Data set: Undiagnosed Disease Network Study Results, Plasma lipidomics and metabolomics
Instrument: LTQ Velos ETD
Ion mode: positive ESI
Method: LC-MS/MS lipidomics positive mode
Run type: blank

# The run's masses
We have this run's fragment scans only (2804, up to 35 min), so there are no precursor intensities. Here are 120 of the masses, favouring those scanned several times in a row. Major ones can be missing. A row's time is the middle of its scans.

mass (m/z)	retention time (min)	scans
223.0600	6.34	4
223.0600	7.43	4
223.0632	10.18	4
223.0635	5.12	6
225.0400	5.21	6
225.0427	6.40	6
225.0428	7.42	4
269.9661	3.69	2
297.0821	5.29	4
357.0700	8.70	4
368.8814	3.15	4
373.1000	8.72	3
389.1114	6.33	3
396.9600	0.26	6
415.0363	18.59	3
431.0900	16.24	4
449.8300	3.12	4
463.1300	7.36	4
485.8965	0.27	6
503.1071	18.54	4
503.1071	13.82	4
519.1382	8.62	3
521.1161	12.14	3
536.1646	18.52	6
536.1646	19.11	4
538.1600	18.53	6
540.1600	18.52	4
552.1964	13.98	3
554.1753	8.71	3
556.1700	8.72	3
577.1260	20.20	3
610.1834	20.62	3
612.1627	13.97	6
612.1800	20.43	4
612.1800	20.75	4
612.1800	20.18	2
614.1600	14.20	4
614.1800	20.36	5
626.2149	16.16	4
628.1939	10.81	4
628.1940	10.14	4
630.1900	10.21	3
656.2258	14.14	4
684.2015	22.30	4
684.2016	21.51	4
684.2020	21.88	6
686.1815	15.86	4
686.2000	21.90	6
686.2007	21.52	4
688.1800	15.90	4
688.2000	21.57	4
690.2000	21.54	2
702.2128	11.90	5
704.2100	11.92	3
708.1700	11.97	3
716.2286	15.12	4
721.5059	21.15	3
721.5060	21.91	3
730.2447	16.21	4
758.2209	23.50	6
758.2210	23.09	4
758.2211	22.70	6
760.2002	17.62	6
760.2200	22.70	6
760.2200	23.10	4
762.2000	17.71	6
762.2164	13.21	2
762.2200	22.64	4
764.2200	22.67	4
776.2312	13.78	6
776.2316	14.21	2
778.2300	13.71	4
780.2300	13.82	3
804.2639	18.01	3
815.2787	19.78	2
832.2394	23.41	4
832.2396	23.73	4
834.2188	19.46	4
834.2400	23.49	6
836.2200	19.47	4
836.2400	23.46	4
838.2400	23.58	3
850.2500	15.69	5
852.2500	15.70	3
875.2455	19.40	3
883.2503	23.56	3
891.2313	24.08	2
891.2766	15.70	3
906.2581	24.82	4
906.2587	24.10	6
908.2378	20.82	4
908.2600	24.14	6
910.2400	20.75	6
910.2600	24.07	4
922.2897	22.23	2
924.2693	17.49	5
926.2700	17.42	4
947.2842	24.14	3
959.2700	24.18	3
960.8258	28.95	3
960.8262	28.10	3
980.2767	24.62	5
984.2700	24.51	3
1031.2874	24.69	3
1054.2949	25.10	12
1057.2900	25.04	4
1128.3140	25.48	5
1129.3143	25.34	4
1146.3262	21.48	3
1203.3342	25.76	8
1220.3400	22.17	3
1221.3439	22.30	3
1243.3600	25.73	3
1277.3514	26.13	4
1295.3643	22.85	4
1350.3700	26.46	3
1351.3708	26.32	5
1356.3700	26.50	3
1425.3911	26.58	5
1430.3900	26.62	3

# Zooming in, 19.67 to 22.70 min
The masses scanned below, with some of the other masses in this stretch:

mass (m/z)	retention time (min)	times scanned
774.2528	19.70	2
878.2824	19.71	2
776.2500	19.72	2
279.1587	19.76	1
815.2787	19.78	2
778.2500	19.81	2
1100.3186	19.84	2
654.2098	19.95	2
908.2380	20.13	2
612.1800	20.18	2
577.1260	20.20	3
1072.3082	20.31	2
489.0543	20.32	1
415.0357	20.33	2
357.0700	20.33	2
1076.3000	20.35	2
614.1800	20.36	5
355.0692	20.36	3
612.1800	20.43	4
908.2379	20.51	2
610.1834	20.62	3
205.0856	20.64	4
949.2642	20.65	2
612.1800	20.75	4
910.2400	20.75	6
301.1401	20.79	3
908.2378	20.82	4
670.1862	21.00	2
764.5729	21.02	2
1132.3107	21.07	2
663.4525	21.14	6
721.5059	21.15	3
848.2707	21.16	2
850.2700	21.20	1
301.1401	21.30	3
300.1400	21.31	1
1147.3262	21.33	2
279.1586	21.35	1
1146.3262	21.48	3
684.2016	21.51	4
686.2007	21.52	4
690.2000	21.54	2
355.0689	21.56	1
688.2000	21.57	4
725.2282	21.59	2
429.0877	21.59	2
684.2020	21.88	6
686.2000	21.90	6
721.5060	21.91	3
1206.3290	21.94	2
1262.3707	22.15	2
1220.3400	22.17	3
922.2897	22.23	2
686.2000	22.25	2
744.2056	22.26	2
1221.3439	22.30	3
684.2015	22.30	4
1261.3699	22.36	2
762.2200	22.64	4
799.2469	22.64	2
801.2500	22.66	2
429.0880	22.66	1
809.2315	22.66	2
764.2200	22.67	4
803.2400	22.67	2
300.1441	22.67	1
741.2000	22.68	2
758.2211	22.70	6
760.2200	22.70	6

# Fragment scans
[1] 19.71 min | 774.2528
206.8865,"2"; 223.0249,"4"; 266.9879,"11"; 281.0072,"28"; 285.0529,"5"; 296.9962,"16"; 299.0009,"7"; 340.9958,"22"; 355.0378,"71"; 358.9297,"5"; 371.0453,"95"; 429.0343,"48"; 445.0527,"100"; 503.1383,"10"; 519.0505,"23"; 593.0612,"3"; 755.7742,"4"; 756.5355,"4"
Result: Reads as siloxane background ion. A better scan would help confirm this.

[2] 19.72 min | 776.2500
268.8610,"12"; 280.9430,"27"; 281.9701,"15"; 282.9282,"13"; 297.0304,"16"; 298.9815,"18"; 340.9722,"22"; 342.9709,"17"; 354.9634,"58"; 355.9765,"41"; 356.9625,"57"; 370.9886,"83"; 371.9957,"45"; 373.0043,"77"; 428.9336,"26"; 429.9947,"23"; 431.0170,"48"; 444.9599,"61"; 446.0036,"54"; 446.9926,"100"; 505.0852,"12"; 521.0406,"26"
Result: Reads as siloxane background ion. A better scan would help confirm this.

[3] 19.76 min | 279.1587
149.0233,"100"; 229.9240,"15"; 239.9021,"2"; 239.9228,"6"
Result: C16H23O4+; most likely C16H22O4 as [M+H]+. No structure assigned. Likely class: Benzene and substituted derivatives. A better scan would help confirm this.
Peak assignments:
149.0233 = C8H5O3+
Ranked candidates for C16H22O4 [M+H]+:
Dibutyl phthalate, CCCCOC(=O)c1ccccc1C(=O)OCCCC 0.27
Diisobutyl phthalate, CC(C)COC(=O)c1ccccc1C(=O)OCC(C)C 0.07
Octyl hydrogen phthalate, CCCCCCCCOC(=O)c1ccccc1C(=O)O 0.06
none of these 0.60

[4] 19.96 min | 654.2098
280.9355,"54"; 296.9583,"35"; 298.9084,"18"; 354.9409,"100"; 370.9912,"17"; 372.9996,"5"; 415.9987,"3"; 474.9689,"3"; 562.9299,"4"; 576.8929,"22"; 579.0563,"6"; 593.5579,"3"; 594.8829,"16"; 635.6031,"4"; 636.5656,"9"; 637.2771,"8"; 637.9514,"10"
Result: Reads as siloxane background ion. A better scan would help confirm this.

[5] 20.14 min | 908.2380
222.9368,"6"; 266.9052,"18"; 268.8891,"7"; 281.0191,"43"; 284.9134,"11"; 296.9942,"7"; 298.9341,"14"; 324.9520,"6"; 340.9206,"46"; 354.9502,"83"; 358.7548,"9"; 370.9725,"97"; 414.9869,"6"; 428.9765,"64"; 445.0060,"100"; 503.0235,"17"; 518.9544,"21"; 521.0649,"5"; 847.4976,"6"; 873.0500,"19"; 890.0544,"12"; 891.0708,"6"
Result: Reads as siloxane background ion. A better scan would help confirm this.

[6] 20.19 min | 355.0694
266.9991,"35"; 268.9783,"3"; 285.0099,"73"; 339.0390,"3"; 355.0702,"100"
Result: Reads as siloxane background ion.

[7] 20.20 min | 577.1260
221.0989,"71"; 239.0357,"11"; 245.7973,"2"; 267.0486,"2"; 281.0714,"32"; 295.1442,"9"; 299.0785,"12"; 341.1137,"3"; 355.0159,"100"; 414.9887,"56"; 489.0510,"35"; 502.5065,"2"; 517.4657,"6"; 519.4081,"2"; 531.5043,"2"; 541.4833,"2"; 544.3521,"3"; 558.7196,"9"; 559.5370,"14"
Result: Reads as siloxane background ion. A better scan would help confirm this.

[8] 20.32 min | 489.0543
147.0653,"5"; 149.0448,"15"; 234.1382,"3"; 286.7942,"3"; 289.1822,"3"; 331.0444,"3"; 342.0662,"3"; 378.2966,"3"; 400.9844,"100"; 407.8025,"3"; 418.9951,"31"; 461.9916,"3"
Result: Ranked ion formulas (unconfirmed): C20H19NaO11P+, score 0.20.

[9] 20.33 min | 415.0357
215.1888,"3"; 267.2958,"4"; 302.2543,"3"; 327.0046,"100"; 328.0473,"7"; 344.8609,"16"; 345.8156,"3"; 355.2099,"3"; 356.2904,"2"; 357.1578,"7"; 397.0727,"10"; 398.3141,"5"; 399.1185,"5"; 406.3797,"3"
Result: Reads as inorganic or metal-containing ion. A better scan would help confirm this.

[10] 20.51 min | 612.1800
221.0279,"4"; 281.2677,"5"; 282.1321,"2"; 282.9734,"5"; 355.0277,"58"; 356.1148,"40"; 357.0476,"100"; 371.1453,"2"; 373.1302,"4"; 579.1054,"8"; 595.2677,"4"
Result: Reads as siloxane background ion. A better scan would help confirm this.

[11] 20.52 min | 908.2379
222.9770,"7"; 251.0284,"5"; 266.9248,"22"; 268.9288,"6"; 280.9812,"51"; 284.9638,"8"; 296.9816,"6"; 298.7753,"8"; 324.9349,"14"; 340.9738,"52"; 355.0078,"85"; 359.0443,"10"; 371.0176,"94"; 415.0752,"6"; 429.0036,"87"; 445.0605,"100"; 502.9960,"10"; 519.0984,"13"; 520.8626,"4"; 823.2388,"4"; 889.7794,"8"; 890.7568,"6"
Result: Reads as siloxane background ion. A better scan would help confirm this.

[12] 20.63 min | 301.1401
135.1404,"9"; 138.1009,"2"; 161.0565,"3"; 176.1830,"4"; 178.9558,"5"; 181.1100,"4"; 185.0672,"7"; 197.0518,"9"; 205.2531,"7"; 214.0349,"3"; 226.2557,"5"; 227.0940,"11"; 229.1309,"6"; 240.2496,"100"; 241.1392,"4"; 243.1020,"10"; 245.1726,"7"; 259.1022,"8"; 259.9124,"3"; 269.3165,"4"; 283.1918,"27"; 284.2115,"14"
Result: The ion is C16H22NaO4+. Another ion of the same compound would help confirm this. Some main peaks are unassigned, so the spectrum may be mixed.

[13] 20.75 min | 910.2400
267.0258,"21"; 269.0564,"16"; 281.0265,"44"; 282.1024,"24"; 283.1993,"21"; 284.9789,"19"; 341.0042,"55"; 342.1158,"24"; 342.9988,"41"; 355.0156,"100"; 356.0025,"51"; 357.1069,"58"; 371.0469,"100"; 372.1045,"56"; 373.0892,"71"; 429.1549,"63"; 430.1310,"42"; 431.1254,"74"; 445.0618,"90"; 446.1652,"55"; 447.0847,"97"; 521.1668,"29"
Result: Reads as siloxane background ion. A better scan would help confirm this.

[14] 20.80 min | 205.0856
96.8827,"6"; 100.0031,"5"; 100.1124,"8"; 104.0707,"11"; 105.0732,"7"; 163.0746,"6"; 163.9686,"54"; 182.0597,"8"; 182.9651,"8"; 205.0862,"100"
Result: Mass differences fit C2H2O to 163.0746. Low-mass fragments fit 100.1124 C6H14N+.

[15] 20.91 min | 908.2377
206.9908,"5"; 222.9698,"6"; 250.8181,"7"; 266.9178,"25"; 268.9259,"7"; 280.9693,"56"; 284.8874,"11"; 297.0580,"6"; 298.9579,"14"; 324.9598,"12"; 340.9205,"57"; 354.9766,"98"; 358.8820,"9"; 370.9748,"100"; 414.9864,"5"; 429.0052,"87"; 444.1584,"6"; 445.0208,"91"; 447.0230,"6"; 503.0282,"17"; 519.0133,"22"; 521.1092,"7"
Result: Reads as siloxane background ion. A better scan would help confirm this.

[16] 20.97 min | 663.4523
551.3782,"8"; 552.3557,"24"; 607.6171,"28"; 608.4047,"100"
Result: The ion is C42H64O4P+. A better scan would help confirm this.

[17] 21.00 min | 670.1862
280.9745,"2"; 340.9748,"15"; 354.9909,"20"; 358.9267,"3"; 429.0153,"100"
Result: Reads as siloxane background ion. A better scan would help confirm this.

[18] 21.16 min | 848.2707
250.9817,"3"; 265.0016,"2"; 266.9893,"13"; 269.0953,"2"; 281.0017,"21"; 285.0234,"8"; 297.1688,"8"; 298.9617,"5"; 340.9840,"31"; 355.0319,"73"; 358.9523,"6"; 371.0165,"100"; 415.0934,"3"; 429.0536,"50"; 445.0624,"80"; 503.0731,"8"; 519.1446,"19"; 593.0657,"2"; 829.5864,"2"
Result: Reads as siloxane background ion. A better scan would help confirm this.

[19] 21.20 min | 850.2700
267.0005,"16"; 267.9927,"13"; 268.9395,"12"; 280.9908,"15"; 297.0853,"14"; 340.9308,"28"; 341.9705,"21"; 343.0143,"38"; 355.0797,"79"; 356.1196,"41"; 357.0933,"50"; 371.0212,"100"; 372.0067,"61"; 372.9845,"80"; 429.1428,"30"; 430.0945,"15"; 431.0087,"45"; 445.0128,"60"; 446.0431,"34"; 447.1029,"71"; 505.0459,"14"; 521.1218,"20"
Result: Reads as siloxane background ion. A better scan would help confirm this.

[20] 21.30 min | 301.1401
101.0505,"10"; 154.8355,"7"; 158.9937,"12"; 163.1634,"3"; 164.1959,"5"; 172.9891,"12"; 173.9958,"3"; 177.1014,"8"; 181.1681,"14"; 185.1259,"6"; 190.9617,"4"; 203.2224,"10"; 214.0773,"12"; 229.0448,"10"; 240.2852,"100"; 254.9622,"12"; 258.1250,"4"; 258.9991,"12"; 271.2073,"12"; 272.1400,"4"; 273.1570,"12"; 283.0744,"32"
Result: The ion is C16H22NaO4+. Another ion of the same compound would help confirm this. Some main peaks are unassigned, so the spectrum may be mixed.

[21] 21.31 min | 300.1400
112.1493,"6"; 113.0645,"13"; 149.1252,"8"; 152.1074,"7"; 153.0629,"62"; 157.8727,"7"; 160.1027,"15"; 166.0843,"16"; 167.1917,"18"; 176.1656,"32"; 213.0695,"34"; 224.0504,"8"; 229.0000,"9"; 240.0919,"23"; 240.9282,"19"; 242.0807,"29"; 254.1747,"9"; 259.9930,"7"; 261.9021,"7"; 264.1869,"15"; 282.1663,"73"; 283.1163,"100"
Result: Tentative composition C10H18N7O4+. Some main peaks are unassigned, so the spectrum may be mixed.

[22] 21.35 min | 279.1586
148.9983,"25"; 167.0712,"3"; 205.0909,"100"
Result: Tentative composition C16H23O4+. Some main peaks are unassigned, so the spectrum may be mixed.

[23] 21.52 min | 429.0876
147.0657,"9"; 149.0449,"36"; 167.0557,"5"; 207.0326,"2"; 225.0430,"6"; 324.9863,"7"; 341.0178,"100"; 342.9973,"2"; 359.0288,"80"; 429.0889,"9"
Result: Reads as siloxane background ion.

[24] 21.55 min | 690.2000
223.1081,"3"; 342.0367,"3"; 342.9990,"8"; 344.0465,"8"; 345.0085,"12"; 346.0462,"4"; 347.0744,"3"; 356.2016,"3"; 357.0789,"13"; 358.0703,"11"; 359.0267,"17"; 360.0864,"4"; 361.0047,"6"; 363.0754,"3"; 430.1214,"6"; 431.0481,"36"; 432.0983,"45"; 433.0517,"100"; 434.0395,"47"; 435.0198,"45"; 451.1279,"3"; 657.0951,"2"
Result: Ranked ion formulas (unconfirmed): C25H41NO19P+, score 0.20.

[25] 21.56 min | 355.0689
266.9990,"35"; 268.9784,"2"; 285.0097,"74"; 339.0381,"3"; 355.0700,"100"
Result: Reads as siloxane background ion.

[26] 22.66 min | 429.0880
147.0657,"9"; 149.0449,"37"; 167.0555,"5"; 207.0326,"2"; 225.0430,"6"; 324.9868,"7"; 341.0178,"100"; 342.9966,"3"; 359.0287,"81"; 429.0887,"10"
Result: Reads as siloxane background ion.

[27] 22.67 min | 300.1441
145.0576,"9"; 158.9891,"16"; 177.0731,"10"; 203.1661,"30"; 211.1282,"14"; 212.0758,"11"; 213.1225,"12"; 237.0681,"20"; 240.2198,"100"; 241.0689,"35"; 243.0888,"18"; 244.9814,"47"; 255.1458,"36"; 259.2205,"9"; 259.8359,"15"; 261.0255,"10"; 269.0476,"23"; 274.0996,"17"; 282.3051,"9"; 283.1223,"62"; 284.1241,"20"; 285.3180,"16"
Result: Tentative composition C14H22NO6+. A better scan would help confirm this. Some main peaks are unassigned, so the spectrum may be mixed.

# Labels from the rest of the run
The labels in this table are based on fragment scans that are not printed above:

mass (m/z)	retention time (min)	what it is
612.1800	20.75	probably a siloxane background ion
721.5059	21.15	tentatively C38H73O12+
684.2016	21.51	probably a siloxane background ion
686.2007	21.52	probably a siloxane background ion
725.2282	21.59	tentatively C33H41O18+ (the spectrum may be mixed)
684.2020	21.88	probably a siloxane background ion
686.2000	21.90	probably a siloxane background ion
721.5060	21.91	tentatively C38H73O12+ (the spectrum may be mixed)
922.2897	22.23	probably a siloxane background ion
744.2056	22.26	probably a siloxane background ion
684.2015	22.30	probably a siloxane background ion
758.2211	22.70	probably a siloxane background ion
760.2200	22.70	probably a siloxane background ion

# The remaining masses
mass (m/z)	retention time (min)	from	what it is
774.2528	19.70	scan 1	probably a siloxane background ion
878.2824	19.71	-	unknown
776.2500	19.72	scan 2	probably a siloxane background ion
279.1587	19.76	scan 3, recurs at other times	probably C16H22O4 [M+H]+ (perhaps background, or a peak's tail)
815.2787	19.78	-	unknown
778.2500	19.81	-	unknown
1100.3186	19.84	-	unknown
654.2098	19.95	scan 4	probably a siloxane background ion
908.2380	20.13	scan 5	probably a siloxane background ion
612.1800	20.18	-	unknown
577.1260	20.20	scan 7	probably a siloxane background ion
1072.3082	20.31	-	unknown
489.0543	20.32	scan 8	unknown
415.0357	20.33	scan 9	probably an inorganic or metal-containing ion
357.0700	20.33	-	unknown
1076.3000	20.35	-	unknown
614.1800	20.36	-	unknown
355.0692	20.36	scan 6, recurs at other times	probably a siloxane background ion (perhaps background, or a peak's tail)
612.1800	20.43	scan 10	probably a siloxane background ion
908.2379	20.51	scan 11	probably a siloxane background ion
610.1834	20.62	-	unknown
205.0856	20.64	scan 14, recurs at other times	unknown (perhaps background, or a peak's tail)
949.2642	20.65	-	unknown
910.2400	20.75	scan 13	probably a siloxane background ion
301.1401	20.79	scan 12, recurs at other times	probably C16H22NaO4+ (the spectrum may be mixed) (perhaps background, or a peak's tail)
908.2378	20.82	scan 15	probably a siloxane background ion
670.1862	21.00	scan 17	probably a siloxane background ion
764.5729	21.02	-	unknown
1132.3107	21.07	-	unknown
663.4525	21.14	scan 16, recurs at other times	probably C42H64O4P+ (perhaps background, or a peak's tail)
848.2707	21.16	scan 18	probably a siloxane background ion
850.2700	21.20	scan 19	probably a siloxane background ion
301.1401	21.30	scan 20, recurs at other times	probably C16H22NaO4+ (the spectrum may be mixed) (perhaps background, or a peak's tail)
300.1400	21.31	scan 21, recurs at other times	tentatively C10H18N7O4+ (the spectrum may be mixed) (perhaps background, or a peak's tail)
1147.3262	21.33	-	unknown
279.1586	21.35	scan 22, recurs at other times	tentatively C16H23O4+ (the spectrum may be mixed) (perhaps background, or a peak's tail)
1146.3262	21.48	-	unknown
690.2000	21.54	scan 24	unknown
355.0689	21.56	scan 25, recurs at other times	probably a siloxane background ion (perhaps background, or a peak's tail)
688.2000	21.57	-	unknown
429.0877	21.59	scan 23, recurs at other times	probably a siloxane background ion (perhaps background, or a peak's tail)
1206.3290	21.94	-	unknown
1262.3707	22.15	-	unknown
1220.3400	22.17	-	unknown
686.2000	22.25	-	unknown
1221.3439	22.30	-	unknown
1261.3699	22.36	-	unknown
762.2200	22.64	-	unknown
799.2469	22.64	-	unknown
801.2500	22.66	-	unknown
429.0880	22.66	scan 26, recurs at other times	probably a siloxane background ion (perhaps background, or a peak's tail)
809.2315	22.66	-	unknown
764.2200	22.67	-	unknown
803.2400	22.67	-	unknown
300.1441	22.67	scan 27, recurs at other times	tentatively C14H22NO6+ (the spectrum may be mixed) (perhaps background, or a peak's tail)
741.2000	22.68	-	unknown